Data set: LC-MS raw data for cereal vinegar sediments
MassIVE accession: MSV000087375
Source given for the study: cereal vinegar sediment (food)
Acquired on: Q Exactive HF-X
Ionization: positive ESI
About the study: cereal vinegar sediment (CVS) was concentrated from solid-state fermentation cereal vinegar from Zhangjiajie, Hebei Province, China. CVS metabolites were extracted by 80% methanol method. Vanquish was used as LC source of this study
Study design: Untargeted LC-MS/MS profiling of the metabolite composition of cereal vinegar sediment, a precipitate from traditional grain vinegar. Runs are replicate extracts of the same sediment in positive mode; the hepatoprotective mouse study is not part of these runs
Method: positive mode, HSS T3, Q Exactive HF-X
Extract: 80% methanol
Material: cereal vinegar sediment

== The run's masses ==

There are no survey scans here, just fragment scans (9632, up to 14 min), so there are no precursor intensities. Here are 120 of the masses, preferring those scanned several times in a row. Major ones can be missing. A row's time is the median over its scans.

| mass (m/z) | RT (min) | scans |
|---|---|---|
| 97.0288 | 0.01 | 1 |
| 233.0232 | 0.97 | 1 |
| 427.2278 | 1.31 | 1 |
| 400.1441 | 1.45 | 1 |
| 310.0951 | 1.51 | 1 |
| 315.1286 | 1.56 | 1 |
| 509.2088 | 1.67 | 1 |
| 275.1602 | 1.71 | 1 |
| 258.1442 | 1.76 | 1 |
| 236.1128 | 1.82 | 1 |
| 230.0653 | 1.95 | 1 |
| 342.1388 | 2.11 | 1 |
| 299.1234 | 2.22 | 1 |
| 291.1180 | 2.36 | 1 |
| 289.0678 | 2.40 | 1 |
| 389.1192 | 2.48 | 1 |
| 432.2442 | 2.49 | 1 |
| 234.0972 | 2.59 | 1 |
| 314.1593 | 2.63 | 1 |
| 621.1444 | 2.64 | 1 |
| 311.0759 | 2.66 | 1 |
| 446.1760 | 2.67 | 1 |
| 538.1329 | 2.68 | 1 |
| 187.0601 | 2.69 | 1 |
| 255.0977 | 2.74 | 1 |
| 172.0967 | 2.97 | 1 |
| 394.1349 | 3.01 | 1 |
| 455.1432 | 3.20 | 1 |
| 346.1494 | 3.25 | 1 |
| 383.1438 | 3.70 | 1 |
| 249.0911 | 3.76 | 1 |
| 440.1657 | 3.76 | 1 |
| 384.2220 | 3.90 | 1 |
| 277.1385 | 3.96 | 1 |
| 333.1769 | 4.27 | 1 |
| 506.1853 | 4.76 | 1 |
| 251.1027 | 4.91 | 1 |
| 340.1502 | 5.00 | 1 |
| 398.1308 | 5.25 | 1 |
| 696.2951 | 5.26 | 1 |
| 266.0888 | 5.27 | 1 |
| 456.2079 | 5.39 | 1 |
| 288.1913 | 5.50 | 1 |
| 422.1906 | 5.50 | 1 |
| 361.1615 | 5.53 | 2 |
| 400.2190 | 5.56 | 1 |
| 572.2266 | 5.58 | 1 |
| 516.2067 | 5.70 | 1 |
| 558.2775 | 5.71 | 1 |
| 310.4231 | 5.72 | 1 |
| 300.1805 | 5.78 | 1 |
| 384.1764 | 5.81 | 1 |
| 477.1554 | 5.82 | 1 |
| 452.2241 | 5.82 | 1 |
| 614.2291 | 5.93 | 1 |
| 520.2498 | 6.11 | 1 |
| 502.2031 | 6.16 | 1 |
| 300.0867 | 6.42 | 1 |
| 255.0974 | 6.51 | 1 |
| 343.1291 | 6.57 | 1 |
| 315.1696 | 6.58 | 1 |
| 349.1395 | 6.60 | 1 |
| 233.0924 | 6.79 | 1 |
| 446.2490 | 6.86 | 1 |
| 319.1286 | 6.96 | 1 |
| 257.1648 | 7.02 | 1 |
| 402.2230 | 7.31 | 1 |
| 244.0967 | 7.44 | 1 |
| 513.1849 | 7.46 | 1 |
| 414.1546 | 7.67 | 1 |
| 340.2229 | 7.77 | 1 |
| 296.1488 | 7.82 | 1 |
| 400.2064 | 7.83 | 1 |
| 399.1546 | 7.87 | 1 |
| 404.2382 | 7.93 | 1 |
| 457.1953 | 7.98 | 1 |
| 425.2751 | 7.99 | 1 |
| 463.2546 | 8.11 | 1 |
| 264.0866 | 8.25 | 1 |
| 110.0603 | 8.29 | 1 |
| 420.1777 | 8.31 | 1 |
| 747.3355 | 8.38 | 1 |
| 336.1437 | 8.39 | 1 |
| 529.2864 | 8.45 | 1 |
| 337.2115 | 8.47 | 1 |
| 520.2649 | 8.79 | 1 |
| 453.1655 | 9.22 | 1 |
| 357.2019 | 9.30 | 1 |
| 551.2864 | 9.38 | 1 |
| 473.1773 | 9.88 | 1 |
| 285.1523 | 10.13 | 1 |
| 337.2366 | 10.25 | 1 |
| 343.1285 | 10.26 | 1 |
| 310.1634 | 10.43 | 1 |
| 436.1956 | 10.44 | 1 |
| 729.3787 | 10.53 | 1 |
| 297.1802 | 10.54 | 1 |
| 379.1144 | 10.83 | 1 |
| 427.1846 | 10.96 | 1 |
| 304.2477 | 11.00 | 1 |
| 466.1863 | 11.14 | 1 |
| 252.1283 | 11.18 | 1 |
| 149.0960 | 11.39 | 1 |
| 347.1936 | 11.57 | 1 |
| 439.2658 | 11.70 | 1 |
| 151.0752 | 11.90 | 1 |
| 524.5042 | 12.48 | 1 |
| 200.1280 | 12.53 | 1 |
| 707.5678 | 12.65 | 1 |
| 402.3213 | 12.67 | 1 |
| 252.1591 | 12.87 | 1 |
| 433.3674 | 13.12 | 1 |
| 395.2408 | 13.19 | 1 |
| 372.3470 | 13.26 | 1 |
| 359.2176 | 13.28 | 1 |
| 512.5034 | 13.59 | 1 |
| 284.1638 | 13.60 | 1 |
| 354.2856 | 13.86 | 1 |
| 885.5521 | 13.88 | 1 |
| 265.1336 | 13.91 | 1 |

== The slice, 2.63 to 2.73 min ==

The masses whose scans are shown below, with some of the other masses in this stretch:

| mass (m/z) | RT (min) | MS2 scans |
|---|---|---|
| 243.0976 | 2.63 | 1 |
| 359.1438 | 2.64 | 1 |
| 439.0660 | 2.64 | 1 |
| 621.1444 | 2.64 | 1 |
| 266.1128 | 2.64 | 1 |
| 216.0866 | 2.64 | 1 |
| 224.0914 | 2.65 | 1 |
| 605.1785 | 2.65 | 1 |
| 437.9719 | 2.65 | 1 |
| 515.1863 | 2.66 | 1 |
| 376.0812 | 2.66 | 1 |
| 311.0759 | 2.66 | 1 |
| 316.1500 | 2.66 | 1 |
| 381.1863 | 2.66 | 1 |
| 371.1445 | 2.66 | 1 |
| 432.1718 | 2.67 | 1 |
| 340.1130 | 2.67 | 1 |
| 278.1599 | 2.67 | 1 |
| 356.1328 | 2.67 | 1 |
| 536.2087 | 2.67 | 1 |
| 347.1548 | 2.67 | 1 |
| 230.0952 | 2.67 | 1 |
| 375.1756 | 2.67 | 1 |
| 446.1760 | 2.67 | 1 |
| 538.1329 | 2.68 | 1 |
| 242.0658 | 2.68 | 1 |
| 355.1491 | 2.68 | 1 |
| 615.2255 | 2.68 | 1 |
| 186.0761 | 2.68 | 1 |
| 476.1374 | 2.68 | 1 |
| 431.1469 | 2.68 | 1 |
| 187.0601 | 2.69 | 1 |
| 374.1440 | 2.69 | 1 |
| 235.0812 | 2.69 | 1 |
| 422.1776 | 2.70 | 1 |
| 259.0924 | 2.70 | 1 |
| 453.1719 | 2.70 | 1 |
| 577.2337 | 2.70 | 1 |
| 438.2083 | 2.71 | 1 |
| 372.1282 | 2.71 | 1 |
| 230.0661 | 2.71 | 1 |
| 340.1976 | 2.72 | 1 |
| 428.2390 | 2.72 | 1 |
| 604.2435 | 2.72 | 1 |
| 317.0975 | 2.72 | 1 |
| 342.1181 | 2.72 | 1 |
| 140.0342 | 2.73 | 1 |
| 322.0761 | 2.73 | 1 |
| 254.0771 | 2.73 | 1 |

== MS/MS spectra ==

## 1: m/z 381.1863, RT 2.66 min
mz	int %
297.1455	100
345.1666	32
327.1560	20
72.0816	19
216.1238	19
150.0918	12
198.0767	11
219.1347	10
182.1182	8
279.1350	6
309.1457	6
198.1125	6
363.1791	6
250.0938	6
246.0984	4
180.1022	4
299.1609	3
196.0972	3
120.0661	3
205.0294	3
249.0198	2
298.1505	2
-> C15H29N2O9+; most likely C15H28N2O9 as [M+H]+. No structure assigned. Class: Carboxylic acids and derivatives.
Assigned peaks:
  345.1666 C15H25N2O7+ (2 H2O lost)
  327.1560 C15H23N2O6+ (3 H2O lost)
  309.1457 C15H21N2O5+
  297.1455 C14H21N2O5+
  279.1350 C14H19N2O4+
  250.0938 C9H16NO7+
  246.0984 C10H16NO6+
  219.1347 C9H19N2O4+
  216.1238 C10H18NO4+
  198.1125 C10H16NO3+
  198.0767 C9H12NO4+
  182.1182 C10H16NO2+
  180.1022 C10H14NO2+
  150.0918 C9H12NO+
  72.0816 C4H10N+

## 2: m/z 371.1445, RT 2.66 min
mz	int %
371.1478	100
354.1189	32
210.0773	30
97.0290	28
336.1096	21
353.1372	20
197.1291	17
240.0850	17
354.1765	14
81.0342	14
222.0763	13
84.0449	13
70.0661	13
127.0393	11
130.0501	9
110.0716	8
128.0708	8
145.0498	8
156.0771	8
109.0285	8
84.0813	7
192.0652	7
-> Ion formula probably C16H23N2O8+.
Assigned peaks:
  371.1478 precursor
  354.1189 C16H20NO8+ (NH3 lost)
  336.1096 C16H18NO7+ (H2O + NH3 lost)
  222.0763 C11H12NO4+
  210.0773 C10H12NO4+
  197.1291 C10H17N2O2+
  145.0498 C6H9O4+
  130.0501 C5H8NO3+
  128.0708 C6H10NO2+
  127.0393 C6H7O3+
  109.0285 C6H5O2+
  97.0290 C5H5O2+
  84.0813 C5H10N+
  84.0449 C4H6NO+
  81.0342 C5H5O+
  70.0661 C4H8N+

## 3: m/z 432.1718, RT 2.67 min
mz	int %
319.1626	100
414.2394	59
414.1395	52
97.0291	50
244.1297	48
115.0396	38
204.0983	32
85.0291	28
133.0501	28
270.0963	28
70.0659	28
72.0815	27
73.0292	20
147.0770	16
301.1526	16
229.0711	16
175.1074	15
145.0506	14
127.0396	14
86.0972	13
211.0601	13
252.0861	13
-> Small ions: 147.0770 C5H11N2O3+, 145.0506 C6H9O4+, 133.0501 C5H9O4+, 127.0396 C6H7O3+, 115.0396 C5H7O3+, 97.0291 C5H5O2+, 86.0972 C5H12N+, 85.0291 C4H5O2+, 73.0292 C3H5O2+, 72.0815 C4H10N+, 70.0659 C4H8N+. Often a marker: 70.0659 (proline immonium); isomers are possible. No confident formula. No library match.

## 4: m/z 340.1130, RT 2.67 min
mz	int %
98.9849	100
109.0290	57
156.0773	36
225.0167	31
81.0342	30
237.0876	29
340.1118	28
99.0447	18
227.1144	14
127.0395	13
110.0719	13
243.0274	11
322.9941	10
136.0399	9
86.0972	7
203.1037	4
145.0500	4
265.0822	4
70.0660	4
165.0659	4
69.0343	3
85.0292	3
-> Small ions: 156.0773 C6H10N3O2+, 127.0395 C6H7O3+, 110.0719 C5H8N3+, 109.0290 C6H5O2+, 99.0447 C5H7O2+, 86.0972 C5H12N+, 81.0342 C5H5O+. No confident formula. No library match.

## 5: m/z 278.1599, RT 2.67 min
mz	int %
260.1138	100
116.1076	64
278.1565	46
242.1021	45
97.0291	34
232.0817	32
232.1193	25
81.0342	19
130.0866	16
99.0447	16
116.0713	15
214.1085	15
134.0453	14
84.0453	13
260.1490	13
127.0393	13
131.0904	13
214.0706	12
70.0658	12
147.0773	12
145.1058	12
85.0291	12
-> Mass differences fit C2H6O to 232.1193, C6H10O5 to 116.1076. Small ions: 130.0866 C6H12NO2+, 116.1076 C6H14NO+, 116.0713 C5H10NO2+, 99.0447 C5H7O2+, 85.0291 C4H5O2+, 84.0453 C4H6NO+, 81.0342 C5H5O+, 70.0658 C4H8N+. No confident formula. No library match.

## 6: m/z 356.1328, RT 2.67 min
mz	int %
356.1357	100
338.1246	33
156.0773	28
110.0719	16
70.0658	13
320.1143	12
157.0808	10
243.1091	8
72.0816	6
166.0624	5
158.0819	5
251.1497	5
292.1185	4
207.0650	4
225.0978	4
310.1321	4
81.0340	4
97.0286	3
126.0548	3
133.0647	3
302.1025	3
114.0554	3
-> Ion formula probably C17H18N5O4+.
Assigned peaks:
  356.1357 precursor
  310.1321 C16H16N5O2+ (CH2O2 lost)
  292.1185 C13H16N4O4+•
  207.0650 C9H9N3O3+•
  166.0624 C7H8N3O2+
  156.0773 C6H10N3O2+
  133.0647 C9H9O+
  126.0548 C6H8NO2+
  114.0554 C5H8NO2+
  110.0719 C5H8N3+
  97.0286 C5H5O2+
  81.0340 C5H5O+
  72.0816 C4H10N+
  70.0658 C4H8N+

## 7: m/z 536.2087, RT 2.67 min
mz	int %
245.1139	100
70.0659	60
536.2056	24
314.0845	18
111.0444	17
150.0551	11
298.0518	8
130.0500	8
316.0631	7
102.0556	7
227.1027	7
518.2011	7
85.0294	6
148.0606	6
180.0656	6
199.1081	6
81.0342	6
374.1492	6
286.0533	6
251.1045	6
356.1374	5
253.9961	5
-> C21H34N3O13+; most likely C21H33N3O13 as [M+H]+. No structure assigned. Class: Carboxylic acids and derivatives.
Assigned peaks:
  536.2056 precursor
  518.2011 C21H32N3O12+ (H2O lost)
  316.0631 C7H14N3O11+
  314.0845 C8H16N3O10+
  286.0533 C6H12N3O10+
  251.1045 C12H15N2O4+
  245.1139 C10H17N2O5+
  227.1027 C10H15N2O4+
  199.1081 C9H15N2O3+
  180.0656 C9H10NO3+
  150.0551 C8H8NO2+
  148.0606 C5H10NO4+
  130.0500 C5H8NO3+
  111.0444 C6H7O2+
  102.0556 C4H8NO2+
  85.0294 C4H5O2+
  81.0342 C5H5O+
  70.0659 C4H8N+

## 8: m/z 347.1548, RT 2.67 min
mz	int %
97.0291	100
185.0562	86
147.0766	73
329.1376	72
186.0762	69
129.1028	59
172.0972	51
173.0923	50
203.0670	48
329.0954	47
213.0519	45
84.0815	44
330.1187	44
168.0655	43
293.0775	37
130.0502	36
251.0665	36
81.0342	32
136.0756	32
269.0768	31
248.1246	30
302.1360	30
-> Mass differences fit CH3NO to 302.1360. Small ions: 173.0923 C7H13N2O3+, 172.0972 C8H14NO3+, 147.0766 C5H11N2O3+, 130.0502 C5H8NO3+, 129.1028 C6H13N2O+, 97.0291 C5H5O2+, 84.0815 C5H10N+, 81.0342 C5H5O+. Often a marker: 84.0815 (lysine or pipecolate immonium); isomers are possible. No confident formula. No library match.

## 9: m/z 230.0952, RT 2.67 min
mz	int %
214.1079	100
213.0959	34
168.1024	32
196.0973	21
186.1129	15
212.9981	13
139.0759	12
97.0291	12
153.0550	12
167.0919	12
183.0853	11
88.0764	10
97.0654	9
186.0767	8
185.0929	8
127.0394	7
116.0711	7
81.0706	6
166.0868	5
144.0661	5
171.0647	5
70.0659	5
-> Small ions: 116.0711 C5H10NO2+, 97.0654 C6H9O+, 97.0291 C5H5O2+, 88.0764 C4H10NO+, 81.0706 C6H9+. No confident formula. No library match.

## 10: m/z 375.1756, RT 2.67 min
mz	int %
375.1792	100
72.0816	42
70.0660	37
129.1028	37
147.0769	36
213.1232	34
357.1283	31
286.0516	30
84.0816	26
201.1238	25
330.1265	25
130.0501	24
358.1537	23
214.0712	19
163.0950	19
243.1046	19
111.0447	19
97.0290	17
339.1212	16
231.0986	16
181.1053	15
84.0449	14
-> Mass differences fit C6H10O5 to 213.1232. Small ions: 147.0769 C5H11N2O3+, 130.0501 C5H8NO3+, 129.1028 C6H13N2O+, 111.0447 C6H7O2+, 97.0290 C5H5O2+, 84.0816 C5H10N+, 84.0449 C4H6NO+, 72.0816 C4H10N+, 70.0660 C4H8N+. Often a marker: 84.0816 (lysine or pipecolate immonium), 84.0449 (glutamate or glutamine fragment), 70.0660 (proline immonium); isomers are possible. Ranked ion formulas (unconfirmed): C16H27N2O8+ 0.22. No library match.

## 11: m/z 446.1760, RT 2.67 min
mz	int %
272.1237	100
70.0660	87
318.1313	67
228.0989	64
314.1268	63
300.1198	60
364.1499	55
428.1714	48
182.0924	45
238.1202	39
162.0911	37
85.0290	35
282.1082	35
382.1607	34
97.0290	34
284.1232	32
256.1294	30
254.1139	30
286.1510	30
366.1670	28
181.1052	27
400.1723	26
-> Mass differences fit CH2O2 to 400.1723, C6H10O4 to 300.1198. Small ions: 97.0290 C5H5O2+, 85.0290 C4H5O2+. No confident formula. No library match.

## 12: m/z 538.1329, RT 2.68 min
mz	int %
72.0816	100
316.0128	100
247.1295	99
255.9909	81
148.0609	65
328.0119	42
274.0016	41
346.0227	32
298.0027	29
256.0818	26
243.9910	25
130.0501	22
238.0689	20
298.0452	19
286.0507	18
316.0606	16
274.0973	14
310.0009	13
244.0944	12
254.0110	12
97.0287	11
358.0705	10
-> Mass differences fit C6H12O6 to 358.0705. Small ions: 148.0609 C5H10NO4+, 130.0501 C5H8NO3+, 97.0287 C5H5O2+, 72.0816 C4H10N+. No confident formula. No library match.

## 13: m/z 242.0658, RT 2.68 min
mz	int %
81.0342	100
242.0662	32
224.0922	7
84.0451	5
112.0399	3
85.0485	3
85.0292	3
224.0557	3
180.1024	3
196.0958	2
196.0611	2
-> Ion formula C10H12NO6+; adduct and structure open.
Assigned peaks:
  242.0662 precursor
  84.0451 C4H6NO+
  81.0342 C5H5O+

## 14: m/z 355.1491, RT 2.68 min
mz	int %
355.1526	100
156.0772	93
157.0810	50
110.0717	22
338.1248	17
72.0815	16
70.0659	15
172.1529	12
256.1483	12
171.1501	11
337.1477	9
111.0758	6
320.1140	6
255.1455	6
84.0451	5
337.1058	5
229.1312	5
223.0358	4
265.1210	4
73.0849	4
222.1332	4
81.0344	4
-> Mass differences fit NH3 to 338.1248. Small ions: 171.1501 C9H19N2O+, 156.0772 C6H10N3O2+, 110.0717 C5H8N3+, 84.0451 C4H6NO+, 72.0815 C4H10N+, 70.0659 C4H8N+. Often a marker: 110.0717 (histidine immonium), 70.0659 (proline immonium); isomers are possible. No confident formula. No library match.

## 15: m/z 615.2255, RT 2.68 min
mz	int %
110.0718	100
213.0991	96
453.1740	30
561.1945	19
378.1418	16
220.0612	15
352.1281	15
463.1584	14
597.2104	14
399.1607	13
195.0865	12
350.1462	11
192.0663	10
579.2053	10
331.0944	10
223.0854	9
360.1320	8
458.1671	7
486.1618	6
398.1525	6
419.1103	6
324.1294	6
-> Mass differences fit C6H10O5 to 453.1740. Small ions: 110.0718 C5H8N3+. Often a marker: 110.0718 (histidine immonium); isomers are possible. No confident formula. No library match.

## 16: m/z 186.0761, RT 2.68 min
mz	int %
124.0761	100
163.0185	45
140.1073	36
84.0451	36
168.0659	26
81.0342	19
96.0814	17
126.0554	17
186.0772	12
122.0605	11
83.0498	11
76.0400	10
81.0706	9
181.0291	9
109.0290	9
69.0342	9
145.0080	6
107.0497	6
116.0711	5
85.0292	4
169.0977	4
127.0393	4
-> Ion formula C8H12NO4+; adduct and structure open.
Assigned peaks:
  186.0772 precursor
  168.0659 C8H10NO3+ (H2O lost)
  126.0554 C6H8NO2+ (C2H4O2 lost)
  124.0761 C7H10NO+ (CH2O3 lost)
  122.0605 C7H8NO+ (CH2O2 + H2O lost)
  116.0711 C5H10NO2+ (C3H2O2 lost)
  109.0290 C6H5O2+ (C2H7NO2 lost)
  107.0497 C7H7O+ (CH5NO3 lost)
  96.0814 C6H10N+ (C2H2O4 lost)
  85.0292 C4H5O2+
  84.0451 C4H6NO+
  83.0498 C5H7O+
  81.0706 C6H9+
  81.0342 C5H5O+
  76.0400 C2H6NO2+
  69.0342 C4H5O+

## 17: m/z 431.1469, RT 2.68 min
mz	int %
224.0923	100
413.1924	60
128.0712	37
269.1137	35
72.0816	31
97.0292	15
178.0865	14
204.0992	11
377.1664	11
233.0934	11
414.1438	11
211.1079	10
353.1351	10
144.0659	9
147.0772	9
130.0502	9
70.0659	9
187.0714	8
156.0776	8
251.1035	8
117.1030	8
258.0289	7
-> Small ions: 156.0776 C6H10N3O2+, 147.0772 C5H11N2O3+, 144.0659 C6H10NO3+, 130.0502 C5H8NO3+, 128.0712 C6H10NO2+, 117.1030 C5H13N2O+, 97.0292 C5H5O2+, 72.0816 C4H10N+, 70.0659 C4H8N+. No confident formula. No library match.

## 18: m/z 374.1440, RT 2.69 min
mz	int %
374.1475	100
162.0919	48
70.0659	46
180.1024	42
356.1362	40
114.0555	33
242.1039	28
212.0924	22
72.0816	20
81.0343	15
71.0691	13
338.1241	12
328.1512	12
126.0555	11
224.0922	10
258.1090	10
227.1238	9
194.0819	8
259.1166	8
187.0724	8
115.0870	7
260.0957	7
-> Ion formula probably C16H24NO9+.
Assigned peaks:
  374.1475 precursor
  356.1362 C16H22NO8+ (H2O lost)
  338.1241 C16H20NO7+ (2 H2O lost)
  242.1039 C11H16NO5+
  224.0922 C11H14NO4+
  212.0924 C10H14NO4+
  194.0819 C10H12NO3+
  180.1024 C10H14NO2+
  162.0919 C10H12NO+
  126.0555 C6H8NO2+
  114.0555 C5H8NO2+
  81.0343 C5H5O+
  72.0816 C4H10N+
  70.0659 C4H8N+

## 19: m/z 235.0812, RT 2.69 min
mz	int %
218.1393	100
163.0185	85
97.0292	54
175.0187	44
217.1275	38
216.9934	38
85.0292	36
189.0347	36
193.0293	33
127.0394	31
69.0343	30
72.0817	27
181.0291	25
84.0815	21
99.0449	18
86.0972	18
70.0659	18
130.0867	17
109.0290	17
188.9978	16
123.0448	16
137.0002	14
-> Small ions: 130.0867 C6H12NO2+, 127.0394 C6H7O3+, 123.0448 C7H7O2+, 109.0290 C6H5O2+, 99.0449 C5H7O2+, 97.0292 C5H5O2+, 85.0292 C4H5O2+, 84.0815 C5H10N+, 70.0659 C4H8N+, 69.0343 C4H5O+. Often a marker: 84.0815 (lysine or pipecolate immonium), 70.0659 (proline immonium); isomers are possible. No confident formula. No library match.

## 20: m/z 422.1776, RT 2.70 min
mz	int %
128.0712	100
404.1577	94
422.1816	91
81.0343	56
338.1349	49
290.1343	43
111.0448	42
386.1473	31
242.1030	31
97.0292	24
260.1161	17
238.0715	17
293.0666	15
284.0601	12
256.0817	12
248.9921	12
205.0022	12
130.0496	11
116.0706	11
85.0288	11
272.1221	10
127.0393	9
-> Small ions: 128.0712 C6H10NO2+, 127.0393 C6H7O3+, 116.0706 C5H10NO2+, 111.0448 C6H7O2+, 97.0292 C5H5O2+, 85.0288 C4H5O2+, 81.0343 C5H5O+. No confident formula. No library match.

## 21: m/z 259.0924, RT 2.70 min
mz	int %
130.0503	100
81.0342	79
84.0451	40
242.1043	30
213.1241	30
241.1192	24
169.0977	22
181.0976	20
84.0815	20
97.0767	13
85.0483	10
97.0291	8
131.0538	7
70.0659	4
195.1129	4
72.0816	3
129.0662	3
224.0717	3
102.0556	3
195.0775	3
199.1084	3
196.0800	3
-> Ion formula probably C10H15N2O6+. Class: Carboxylic acids and derivatives.
Assigned peaks:
  181.0976 C9H13N2O2+ (CH2O4 lost)
  169.0977 C8H13N2O2+ (C2H2O4 lost)
  130.0503 C5H8NO3+
  97.0767 C5H9N2+
  97.0291 C5H5O2+
  84.0815 C5H10N+
  84.0451 C4H6NO+
  81.0342 C5H5O+
  70.0659 C4H8N+

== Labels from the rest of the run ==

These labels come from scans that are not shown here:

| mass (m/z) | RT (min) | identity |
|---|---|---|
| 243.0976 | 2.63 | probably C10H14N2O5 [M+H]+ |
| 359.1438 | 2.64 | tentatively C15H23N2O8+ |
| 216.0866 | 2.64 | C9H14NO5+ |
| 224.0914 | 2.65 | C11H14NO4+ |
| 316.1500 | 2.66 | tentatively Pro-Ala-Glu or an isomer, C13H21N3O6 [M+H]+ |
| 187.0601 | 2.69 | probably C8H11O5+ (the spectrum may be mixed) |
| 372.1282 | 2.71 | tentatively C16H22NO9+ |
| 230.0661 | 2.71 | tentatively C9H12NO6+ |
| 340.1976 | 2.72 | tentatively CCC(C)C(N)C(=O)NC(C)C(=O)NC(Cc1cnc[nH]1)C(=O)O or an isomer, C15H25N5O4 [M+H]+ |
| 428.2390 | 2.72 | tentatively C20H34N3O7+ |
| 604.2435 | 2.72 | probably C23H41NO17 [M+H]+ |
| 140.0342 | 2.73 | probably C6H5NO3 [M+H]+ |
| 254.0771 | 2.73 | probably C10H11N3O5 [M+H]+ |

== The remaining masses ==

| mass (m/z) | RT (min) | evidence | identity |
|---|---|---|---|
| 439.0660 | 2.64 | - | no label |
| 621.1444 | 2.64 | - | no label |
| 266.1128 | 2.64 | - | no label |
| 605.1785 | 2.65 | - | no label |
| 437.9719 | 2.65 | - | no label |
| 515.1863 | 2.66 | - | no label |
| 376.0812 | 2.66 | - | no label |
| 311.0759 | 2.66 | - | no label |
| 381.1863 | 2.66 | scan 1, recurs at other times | probably C15H28N2O9 [M+H]+ (perhaps background, or a peak's tail) |
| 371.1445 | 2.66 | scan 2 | tentatively C16H23N2O8+ |
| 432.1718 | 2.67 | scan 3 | no label |
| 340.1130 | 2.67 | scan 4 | no label |
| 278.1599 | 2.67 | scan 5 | no label |
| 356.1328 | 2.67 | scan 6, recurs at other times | tentatively C17H18N5O4+ (perhaps background, or a peak's tail) |
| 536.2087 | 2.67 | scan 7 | probably C21H33N3O13 [M+H]+ |
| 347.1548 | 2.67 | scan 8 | no label |
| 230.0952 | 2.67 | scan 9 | no label |
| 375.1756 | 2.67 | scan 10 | no label |
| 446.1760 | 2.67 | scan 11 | no label |
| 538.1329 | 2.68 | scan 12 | no label |
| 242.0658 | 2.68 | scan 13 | C10H12NO6+ |
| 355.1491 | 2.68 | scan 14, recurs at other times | no label (perhaps background, or a peak's tail) |
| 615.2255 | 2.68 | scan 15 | no label |
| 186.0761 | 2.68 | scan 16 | C8H12NO4+ |
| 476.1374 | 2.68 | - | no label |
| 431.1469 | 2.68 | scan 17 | no label |
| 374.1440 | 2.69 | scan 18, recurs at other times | tentatively C16H24NO9+ (perhaps background, or a peak's tail) |
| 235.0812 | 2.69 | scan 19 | no label |
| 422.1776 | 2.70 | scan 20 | no label |
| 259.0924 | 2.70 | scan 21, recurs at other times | tentatively C10H15N2O6+ (perhaps background, or a peak's tail) |
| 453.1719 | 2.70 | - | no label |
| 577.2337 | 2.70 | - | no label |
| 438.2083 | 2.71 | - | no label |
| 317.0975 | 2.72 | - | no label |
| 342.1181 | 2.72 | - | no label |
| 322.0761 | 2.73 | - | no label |